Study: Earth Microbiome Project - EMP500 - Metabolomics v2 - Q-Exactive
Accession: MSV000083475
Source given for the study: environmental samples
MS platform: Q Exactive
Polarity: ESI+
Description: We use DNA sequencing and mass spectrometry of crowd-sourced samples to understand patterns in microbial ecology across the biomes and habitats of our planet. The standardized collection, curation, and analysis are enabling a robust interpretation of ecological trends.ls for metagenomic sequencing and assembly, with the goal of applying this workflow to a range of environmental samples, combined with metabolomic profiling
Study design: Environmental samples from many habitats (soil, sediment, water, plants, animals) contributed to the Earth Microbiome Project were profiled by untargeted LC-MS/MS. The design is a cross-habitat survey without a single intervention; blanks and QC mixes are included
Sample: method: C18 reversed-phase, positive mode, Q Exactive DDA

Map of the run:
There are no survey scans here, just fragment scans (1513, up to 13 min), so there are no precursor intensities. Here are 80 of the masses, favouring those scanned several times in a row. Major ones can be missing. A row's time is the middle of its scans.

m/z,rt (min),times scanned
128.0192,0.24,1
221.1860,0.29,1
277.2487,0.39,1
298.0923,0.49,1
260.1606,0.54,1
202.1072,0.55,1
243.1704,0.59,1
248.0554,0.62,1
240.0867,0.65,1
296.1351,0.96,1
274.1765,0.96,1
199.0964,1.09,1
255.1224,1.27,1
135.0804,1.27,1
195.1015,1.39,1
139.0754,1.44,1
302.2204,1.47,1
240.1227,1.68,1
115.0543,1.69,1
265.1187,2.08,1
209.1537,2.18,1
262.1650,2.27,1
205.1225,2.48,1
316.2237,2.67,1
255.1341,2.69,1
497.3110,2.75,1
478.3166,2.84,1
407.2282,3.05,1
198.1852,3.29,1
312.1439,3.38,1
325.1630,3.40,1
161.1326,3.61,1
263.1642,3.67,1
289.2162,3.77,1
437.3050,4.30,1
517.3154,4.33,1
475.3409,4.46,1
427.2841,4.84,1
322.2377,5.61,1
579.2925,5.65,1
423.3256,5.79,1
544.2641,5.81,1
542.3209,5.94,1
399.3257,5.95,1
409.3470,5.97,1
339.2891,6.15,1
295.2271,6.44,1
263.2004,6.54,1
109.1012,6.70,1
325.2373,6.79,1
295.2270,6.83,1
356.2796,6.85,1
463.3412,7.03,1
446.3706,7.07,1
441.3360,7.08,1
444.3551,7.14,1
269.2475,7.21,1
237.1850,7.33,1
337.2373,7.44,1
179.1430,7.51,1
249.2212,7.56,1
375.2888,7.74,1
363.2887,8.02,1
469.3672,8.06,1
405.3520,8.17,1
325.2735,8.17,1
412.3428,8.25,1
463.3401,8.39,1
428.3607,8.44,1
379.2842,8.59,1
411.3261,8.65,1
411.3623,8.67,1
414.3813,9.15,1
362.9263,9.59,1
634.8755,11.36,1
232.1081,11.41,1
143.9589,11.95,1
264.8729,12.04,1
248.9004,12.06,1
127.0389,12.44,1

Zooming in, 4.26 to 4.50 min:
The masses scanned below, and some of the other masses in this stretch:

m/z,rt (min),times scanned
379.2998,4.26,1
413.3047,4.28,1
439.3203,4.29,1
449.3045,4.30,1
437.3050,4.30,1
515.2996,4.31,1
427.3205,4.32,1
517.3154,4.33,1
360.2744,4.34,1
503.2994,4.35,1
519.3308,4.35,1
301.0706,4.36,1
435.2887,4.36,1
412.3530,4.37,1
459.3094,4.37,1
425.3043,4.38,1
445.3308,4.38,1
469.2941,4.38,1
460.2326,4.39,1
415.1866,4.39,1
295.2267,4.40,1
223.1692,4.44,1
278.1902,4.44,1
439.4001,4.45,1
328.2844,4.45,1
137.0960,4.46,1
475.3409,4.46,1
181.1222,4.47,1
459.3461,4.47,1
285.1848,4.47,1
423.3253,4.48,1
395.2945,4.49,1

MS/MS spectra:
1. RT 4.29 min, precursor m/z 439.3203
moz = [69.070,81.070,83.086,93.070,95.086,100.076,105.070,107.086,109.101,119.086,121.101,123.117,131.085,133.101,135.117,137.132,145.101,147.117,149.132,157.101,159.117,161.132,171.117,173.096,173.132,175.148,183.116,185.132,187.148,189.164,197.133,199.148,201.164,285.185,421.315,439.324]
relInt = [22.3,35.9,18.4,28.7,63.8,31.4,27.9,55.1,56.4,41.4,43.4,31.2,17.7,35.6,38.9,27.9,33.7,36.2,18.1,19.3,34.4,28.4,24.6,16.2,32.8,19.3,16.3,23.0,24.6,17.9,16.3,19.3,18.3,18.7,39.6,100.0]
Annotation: Low-mass fragments fit 173.132 C13H17+, 171.117 C13H15+, 157.101 C12H13+, 149.132 C11H17+, 137.132 C10H17+, 119.086 C9H11+, 109.101 C8H13+, 107.086 C8H11+, 105.070 C8H9+, 100.076 C5H10NO+, 95.086 C7H11+, 93.070 C7H9+, 83.086 C6H11+, 81.070 C6H9+, 69.070 C5H9+. No formula scored well. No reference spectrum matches.

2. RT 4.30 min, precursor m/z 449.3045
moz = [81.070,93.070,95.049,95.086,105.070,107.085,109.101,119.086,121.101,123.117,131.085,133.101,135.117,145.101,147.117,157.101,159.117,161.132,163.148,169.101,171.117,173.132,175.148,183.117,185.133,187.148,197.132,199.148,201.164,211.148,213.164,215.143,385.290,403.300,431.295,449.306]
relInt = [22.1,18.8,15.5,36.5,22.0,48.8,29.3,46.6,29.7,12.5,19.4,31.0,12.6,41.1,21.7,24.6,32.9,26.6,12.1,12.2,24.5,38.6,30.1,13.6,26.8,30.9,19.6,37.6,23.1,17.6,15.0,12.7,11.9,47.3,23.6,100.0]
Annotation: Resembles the [M+H]+ spectrum of Dysolenticin B (CC(C)=CC1C=C(C2CCC3(C)C4=CCC5C(C)(C)C(=O)CCC5(C)C4CCC23C)C(=O)O1, m/z 451.3207); the precursor differs by -H2. So [M+H]+ of C30H40O3. The scaffold is a hypothesis.
Assigned peaks:
  105.070 C8H9+
  107.085 C8H11+
  119.086 C9H11+
  157.101 C12H13+
  163.148 C12H19+
  169.101 C13H13+
  171.117 C13H15+
  173.132 C13H17+
  175.148 C13H19+
  183.117 C14H15+
  185.133 C14H17+
  187.148 C14H19+
  197.132 C15H17+
  199.148 C15H19+
  201.164 C15H21+
  211.148 C16H19+
  213.164 C16H21+
  215.143 C15H19O+
  385.290 C29H37+ (CH2O2 + H2O lost)
  403.300 C29H39O+ (CH2O2 lost)
  431.295 C30H39O2+ (H2O lost)
  449.306 C30H41O3+ (precursor)

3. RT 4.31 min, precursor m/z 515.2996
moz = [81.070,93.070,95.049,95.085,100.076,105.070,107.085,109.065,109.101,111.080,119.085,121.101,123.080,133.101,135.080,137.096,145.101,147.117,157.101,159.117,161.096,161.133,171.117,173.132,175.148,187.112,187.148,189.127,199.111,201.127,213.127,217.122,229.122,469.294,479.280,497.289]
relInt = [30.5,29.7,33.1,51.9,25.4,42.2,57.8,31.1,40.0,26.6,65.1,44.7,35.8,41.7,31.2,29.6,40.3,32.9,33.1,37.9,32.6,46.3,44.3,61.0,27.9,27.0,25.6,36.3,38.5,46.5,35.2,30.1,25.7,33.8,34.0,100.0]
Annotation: Ion formula C30H43O7+; adduct and structure open.
Assigned peaks:
  81.070 C6H9+
  93.070 C7H9+
  95.049 C6H7O+
  95.085 C7H11+
  105.070 C8H9+
  107.085 C8H11+
  109.065 C7H9O+
  109.101 C8H13+
  111.080 C7H11O+
  119.085 C9H11+
  123.080 C8H11O+
  135.080 C9H11O+
  137.096 C9H13O+
  157.101 C12H13+
  161.096 C11H13O+
  171.117 C13H15+
  173.132 C13H17+
  175.148 C13H19+
  187.112 C13H15O+
  187.148 C14H19+
  189.127 C13H17O+
  199.111 C14H15O+
  201.127 C14H17O+
  213.127 C15H17O+
  217.122 C14H17O2+
  229.122 C15H17O2+
  469.294 C29H41O5+ (CH2O2 lost)
  479.280 C30H39O5+ (2 H2O lost)
  497.289 C30H41O6+ (H2O lost)

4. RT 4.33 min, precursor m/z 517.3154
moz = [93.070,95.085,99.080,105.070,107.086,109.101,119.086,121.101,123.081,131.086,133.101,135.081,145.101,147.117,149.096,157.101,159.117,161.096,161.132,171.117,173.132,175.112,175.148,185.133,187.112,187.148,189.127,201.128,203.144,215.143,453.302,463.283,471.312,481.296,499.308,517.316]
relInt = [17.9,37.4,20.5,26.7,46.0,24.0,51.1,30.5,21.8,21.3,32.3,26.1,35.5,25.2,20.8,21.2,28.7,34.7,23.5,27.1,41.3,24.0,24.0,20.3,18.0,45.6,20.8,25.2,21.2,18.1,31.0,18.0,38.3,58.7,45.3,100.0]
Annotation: Ion formula probably C30H45O7+.
Assigned peaks:
  93.070 C7H9+
  95.085 C7H11+
  99.080 C6H11O+
  105.070 C8H9+
  107.086 C8H11+
  109.101 C8H13+
  119.086 C9H11+
  123.081 C8H11O+
  135.081 C9H11O+
  149.096 C10H13O+
  157.101 C12H13+
  161.096 C11H13O+
  171.117 C13H15+
  173.132 C13H17+
  175.112 C12H15O+
  175.148 C13H19+
  185.133 C14H17+
  187.112 C13H15O+
  187.148 C14H19+
  189.127 C13H17O+
  201.128 C14H17O+
  203.144 C14H19O+
  215.143 C15H19O+
  463.283 C30H39O4+ (3 H2O lost)
  471.312 C29H43O5+ (CH2O2 lost)
  481.296 C30H41O5+ (2 H2O lost)
  517.316 C30H45O7+ (precursor)

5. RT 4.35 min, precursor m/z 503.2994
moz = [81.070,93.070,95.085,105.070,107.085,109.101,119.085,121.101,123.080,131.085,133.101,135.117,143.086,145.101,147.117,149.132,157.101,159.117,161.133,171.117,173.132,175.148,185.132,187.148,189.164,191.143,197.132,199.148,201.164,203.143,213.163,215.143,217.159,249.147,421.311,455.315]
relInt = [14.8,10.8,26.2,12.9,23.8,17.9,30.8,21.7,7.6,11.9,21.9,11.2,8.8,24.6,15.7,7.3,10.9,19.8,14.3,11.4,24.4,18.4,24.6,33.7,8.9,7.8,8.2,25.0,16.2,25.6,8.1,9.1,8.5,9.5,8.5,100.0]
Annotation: Ion formula C29H43O7+; adduct and structure open. Another ion of the same compound would help confirm this.
Assigned peaks:
  81.070 C6H9+
  93.070 C7H9+
  95.085 C7H11+
  105.070 C8H9+
  107.085 C8H11+
  109.101 C8H13+
  119.085 C9H11+
  123.080 C8H11O+
  143.086 C11H11+
  149.132 C11H17+
  157.101 C12H13+
  171.117 C13H15+
  173.132 C13H17+
  175.148 C13H19+
  185.132 C14H17+
  187.148 C14H19+
  189.164 C14H21+
  191.143 C13H19O+
  197.132 C15H17+
  199.148 C15H19+
  201.164 C15H21+
  203.143 C14H19O+
  213.163 C16H21+
  215.143 C15H19O+
  217.159 C15H21O+

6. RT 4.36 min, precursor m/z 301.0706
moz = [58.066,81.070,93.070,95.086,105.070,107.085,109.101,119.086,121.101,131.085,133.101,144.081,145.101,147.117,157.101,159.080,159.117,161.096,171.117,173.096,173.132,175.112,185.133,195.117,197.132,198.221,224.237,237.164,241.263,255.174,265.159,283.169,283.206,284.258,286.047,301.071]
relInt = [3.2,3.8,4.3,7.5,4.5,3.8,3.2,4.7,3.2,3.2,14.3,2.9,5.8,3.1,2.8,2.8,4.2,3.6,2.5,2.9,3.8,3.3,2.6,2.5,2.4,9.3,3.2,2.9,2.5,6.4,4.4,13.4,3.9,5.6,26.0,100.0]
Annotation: Ion formula C16H13O6+; adduct and structure open.

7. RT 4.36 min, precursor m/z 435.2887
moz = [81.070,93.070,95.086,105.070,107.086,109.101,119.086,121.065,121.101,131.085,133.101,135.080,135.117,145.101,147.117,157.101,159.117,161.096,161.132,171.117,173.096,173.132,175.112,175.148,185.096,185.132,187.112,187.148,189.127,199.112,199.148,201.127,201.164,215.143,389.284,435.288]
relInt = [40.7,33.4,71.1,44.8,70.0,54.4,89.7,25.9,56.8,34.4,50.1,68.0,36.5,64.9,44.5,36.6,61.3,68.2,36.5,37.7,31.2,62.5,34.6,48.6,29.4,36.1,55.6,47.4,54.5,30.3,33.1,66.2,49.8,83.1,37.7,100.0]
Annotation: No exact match. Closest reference: FA 20:5 ethyl ester ([M+H]+ 331.2632), shifted by +104.0262 (+C7H4O). That gives C29H38O3 ([M+H]+). Treat the relationship as a lead only.
Assigned peaks:
  81.070 C6H9+
  93.070 C7H9+
  95.086 C7H11+
  105.070 C8H9+
  107.086 C8H11+
  109.101 C8H13+
  119.086 C9H11+
  135.080 C9H11O+
  157.101 C12H13+
  161.096 C11H13O+
  171.117 C13H15+
  173.096 C12H13O+
  173.132 C13H17+
  175.148 C13H19+
  185.096 C13H13O+
  185.132 C14H17+
  187.148 C14H19+
  189.127 C13H17O+
  199.112 C14H15O+
  201.127 C14H17O+
  201.164 C15H21+
  215.143 C15H19O+
  435.288 C29H39O3+ (precursor)

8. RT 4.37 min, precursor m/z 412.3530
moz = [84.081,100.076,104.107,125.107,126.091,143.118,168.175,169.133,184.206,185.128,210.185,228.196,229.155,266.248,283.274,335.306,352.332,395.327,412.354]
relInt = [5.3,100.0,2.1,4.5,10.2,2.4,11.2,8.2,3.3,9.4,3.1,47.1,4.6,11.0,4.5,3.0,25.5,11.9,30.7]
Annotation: Likely formula C23H45N3O3 ([M+H]+, ion C23H46N3O3+).
Assigned peaks:
  84.081 C5H10N+
  100.076 C5H10NO+
  125.107 C7H13N2+
  126.091 C7H12NO+
  168.175 C11H22N+
  169.133 C9H17N2O+
  185.128 C9H17N2O2+
  228.196 C13H26NO2+
  229.155 C11H21N2O3+
  266.248 C17H32NO+
  283.274 C17H35N2O+
  352.332 C21H42N3O+ (C2H4O2 lost)
  395.327 C23H43N2O3+ (NH3 lost)
  412.354 C23H46N3O3+ (precursor)

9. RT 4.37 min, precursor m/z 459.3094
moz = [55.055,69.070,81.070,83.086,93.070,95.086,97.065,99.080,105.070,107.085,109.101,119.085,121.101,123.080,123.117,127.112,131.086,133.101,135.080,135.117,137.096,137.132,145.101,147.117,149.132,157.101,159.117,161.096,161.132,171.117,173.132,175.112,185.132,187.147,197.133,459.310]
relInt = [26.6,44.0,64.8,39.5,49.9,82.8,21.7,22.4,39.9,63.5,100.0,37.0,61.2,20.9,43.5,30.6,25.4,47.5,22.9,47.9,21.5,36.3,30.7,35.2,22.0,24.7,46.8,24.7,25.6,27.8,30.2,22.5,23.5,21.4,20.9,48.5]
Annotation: Ion formula probably C28H43O5+. This scan alone may not settle the call.
Assigned peaks:
  55.055 C4H7+
  69.070 C5H9+
  81.070 C6H9+
  83.086 C6H11+
  93.070 C7H9+
  95.086 C7H11+
  97.065 C6H9O+
  99.080 C6H11O+
  105.070 C8H9+
  107.085 C8H11+
  109.101 C8H13+
  119.085 C9H11+
  123.080 C8H11O+
  127.112 C8H15O+
  135.080 C9H11O+
  137.096 C9H13O+
  137.132 C10H17+
  149.132 C11H17+
  157.101 C12H13+
  161.096 C11H13O+
  171.117 C13H15+
  173.132 C13H17+
  175.112 C12H15O+
  185.132 C14H17+
  187.147 C14H19+
  197.133 C15H17+
  459.310 C28H43O5+ (precursor)

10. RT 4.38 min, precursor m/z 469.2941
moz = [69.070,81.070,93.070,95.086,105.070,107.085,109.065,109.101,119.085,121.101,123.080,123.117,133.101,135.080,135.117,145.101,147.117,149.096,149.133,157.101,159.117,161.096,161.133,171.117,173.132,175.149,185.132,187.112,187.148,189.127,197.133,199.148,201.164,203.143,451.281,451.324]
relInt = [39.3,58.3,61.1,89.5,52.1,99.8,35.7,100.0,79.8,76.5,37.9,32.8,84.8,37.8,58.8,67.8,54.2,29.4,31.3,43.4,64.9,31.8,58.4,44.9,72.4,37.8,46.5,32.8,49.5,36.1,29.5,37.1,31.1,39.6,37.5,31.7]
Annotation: Ion formula probably C29H41O5+.
Assigned peaks:
  69.070 C5H9+
  81.070 C6H9+
  93.070 C7H9+
  95.086 C7H11+
  105.070 C8H9+
  107.085 C8H11+
  109.065 C7H9O+
  109.101 C8H13+
  119.085 C9H11+
  123.080 C8H11O+
  135.080 C9H11O+
  149.096 C10H13O+
  149.133 C11H17+
  157.101 C12H13+
  161.096 C11H13O+
  171.117 C13H15+
  173.132 C13H17+
  175.149 C13H19+
  185.132 C14H17+
  187.112 C13H15O+
  187.148 C14H19+
  189.127 C13H17O+
  197.133 C15H17+
  199.148 C15H19+
  201.164 C15H21+
  203.143 C14H19O+

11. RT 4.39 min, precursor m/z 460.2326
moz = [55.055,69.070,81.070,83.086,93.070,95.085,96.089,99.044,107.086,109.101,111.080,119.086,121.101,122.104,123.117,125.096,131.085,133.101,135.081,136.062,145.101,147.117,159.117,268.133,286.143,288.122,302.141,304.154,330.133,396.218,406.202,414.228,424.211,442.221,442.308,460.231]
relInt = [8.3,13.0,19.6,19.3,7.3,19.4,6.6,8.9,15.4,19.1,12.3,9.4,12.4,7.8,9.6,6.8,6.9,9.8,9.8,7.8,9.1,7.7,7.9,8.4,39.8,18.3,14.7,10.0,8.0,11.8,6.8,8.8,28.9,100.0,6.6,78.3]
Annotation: Ion formula C25H34NO7+; adduct and structure open.
Assigned peaks:
  55.055 C4H7+
  69.070 C5H9+
  81.070 C6H9+
  83.086 C6H11+
  93.070 C7H9+
  95.085 C7H11+
  99.044 C5H7O2+
  107.086 C8H11+
  109.101 C8H13+
  111.080 C7H11O+
  119.086 C9H11+
  125.096 C8H13O+
  135.081 C9H11O+
  268.133 C17H18NO2+
  286.143 C17H20NO3+
  304.154 C17H22NO4+
  330.133 C18H20NO5+
  396.218 C24H30NO4+ (CH2O2 + H2O lost)
  406.202 C25H28NO4+ (3 H2O lost)
  414.228 C24H32NO5+ (CH2O2 lost)
  424.211 C25H30NO5+ (2 H2O lost)
  442.221 C25H32NO6+ (H2O lost)
  460.231 C25H34NO7+ (precursor)

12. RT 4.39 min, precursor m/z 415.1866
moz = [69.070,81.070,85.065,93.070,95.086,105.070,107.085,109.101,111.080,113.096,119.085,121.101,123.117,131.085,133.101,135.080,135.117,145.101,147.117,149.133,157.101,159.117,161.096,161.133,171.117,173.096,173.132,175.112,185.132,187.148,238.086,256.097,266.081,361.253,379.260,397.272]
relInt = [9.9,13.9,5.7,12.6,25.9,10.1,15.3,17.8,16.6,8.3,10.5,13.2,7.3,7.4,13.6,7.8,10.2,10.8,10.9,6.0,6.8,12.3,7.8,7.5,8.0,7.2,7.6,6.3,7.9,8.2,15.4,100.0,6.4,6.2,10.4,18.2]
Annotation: Ranked ion formulas (unconfirmed): C22H27N2O6+, score 0.62. Top candidate: [M+H]+ of C22H26N2O6. Under C22H27N2O6+: fragments: 266.081 C16H12NO3+, 256.097 C15H14NO3+, 238.086 C15H12NO2+, 187.148 C14H19+, 185.132 C14H17+, 175.112 C12H15O+, 173.132 C13H17+, 173.096 C12H13O+, 171.117 C13H15+, 161.096 C11H13O+, 157.101 C12H13+, 149.133 C11H17+, 135.080 C9H11O+, 119.085 C9H11+, 113.096 C7H13O+, 111.080 C7H11O+, 109.101 C8H13+, 107.085 C8H11+, 105.070 C8H9+, 95.086 C7H11+, 93.070 C7H9+, 85.065 C5H9O+, 81.070 C6H9+, 69.070 C5H9+. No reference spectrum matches.

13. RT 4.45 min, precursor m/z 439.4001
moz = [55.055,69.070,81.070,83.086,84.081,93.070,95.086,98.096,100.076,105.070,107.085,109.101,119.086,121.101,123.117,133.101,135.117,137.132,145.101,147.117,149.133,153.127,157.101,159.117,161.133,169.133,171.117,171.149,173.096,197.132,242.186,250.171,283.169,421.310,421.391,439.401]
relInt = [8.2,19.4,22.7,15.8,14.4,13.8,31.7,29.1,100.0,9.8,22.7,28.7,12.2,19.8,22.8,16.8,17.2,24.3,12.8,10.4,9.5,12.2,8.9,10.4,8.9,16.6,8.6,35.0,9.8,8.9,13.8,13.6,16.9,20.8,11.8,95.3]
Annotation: Low-mass fragments fit 171.149 C9H19N2O+, 171.117 C13H15+, 169.133 C9H17N2O+, 157.101 C12H13+, 153.127 C10H17O+, 149.133 C11H17+, 137.132 C10H17+, 119.086 C9H11+, 109.101 C8H13+, 107.085 C8H11+, 105.070 C8H9+, 100.076 C5H10NO+, 98.096 C6H12N+, 95.086 C7H11+, 93.070 C7H9+, 84.081 C5H10N+, 83.086 C6H11+, 81.070 C6H9+, 69.070 C5H9+, 55.055 C4H7+. Ranked ion formulas (unconfirmed): C25H51N4O2+, score 0.30. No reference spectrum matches.

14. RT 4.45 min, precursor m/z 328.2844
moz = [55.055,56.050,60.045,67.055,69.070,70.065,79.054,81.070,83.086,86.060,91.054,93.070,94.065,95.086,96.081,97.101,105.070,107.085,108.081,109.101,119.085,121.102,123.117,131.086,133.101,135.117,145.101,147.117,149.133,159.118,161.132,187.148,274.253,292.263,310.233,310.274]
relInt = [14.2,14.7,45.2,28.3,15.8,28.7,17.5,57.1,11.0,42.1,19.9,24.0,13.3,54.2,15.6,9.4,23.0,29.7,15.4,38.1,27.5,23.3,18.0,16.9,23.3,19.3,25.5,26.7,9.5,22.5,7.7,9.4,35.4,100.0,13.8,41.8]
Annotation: Likely formula C19H37NO3 ([M+H]+, ion C19H38NO3+).
Assigned peaks:
  55.055 C4H7+
  56.050 C3H6N+
  60.045 C2H6NO+
  67.055 C5H7+
  69.070 C5H9+
  70.065 C4H8N+
  79.054 C6H7+
  81.070 C6H9+
  83.086 C6H11+
  86.060 C4H8NO+
  91.054 C7H7+
  93.070 C7H9+
  94.065 C6H8N+
  95.086 C7H11+
  96.081 C6H10N+
  97.101 C7H13+
  105.070 C8H9+
  107.085 C8H11+
  108.081 C7H10N+
  109.101 C8H13+
  119.085 C9H11+
  149.133 C11H17+
  274.253 C19H32N+ (3 H2O lost)
  292.263 C19H34NO+ (2 H2O lost)
  310.274 C19H36NO2+ (H2O lost)

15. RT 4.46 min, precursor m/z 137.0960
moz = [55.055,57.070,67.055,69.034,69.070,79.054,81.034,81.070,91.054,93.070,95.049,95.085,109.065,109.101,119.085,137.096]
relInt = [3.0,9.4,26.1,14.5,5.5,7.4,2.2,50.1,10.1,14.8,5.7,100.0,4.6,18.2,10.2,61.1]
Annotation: Ion formula C9H13O+; adduct and structure open.
Assigned peaks:
  57.070 C4H9+ (C5H4O lost)
  67.055 C5H7+ (C4H6O lost)
  69.034 C4H5O+ (C5H8 lost)
  69.070 C5H9+ (C4H4O lost)
  79.054 C6H7+ (C3H6O lost)
  81.070 C6H9+ (C3H4O lost)
  91.054 C7H7+ (C2H6O lost)
  93.070 C7H9+ (C2H4O lost)
  95.049 C6H7O+ (C3H6 lost)
  95.085 C7H11+ (C2H2O lost)
  109.065 C7H9O+ (C2H4 lost)
  109.101 C8H13+ (CO lost)
  119.085 C9H11+ (H2O lost)
  137.096 C9H13O+ (precursor)

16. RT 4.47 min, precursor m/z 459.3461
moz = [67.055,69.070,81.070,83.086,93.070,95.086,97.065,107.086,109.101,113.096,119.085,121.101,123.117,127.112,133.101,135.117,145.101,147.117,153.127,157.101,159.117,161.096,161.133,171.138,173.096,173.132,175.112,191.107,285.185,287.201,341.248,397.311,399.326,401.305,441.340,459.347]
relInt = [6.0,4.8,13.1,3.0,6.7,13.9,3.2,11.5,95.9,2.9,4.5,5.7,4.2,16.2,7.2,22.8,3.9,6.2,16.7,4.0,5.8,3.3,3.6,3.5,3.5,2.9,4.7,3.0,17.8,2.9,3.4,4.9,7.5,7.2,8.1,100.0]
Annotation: Ion formula probably C29H47O4+.
Assigned peaks:
  67.055 C5H7+
  69.070 C5H9+
  81.070 C6H9+
  93.070 C7H9+
  95.086 C7H11+
  107.086 C8H11+
  109.101 C8H13+
  119.085 C9H11+
  127.112 C8H15O+
  153.127 C10H17O+
  157.101 C12H13+
  175.112 C12H15O+
  285.185 C19H25O2+
  399.326 C27H43O2+ (C2H4O2 lost)
  401.305 C26H41O3+ (C3H6O lost)
  459.347 C29H47O4+ (precursor)

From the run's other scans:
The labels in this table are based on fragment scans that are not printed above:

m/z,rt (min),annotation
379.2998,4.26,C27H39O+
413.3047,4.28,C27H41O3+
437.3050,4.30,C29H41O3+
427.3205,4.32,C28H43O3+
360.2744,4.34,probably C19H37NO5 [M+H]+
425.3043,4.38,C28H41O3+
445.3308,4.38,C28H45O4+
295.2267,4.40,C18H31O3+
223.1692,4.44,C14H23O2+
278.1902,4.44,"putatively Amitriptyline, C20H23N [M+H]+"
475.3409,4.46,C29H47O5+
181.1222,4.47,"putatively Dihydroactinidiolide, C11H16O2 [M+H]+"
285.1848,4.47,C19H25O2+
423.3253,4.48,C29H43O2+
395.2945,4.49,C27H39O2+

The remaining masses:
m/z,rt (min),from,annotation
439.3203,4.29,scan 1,no label
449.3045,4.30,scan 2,probably C30H40O3 [M+H]+
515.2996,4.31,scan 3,C30H43O7+
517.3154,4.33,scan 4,tentatively C30H45O7+
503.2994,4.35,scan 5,probably C29H43O7+
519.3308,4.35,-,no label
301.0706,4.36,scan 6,probably C16H13O6+
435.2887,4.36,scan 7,probably C29H38O3 [M+H]+
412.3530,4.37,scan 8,probably C23H45N3O3 [M+H]+
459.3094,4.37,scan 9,tentatively C28H43O5+
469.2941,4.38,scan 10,tentatively C29H41O5+
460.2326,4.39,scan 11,C25H34NO7+
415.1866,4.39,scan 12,no label
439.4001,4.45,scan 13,no label
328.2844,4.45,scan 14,probably C19H37NO3 [M+H]+
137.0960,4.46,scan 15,C9H13O+
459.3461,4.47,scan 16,tentatively C29H47O4+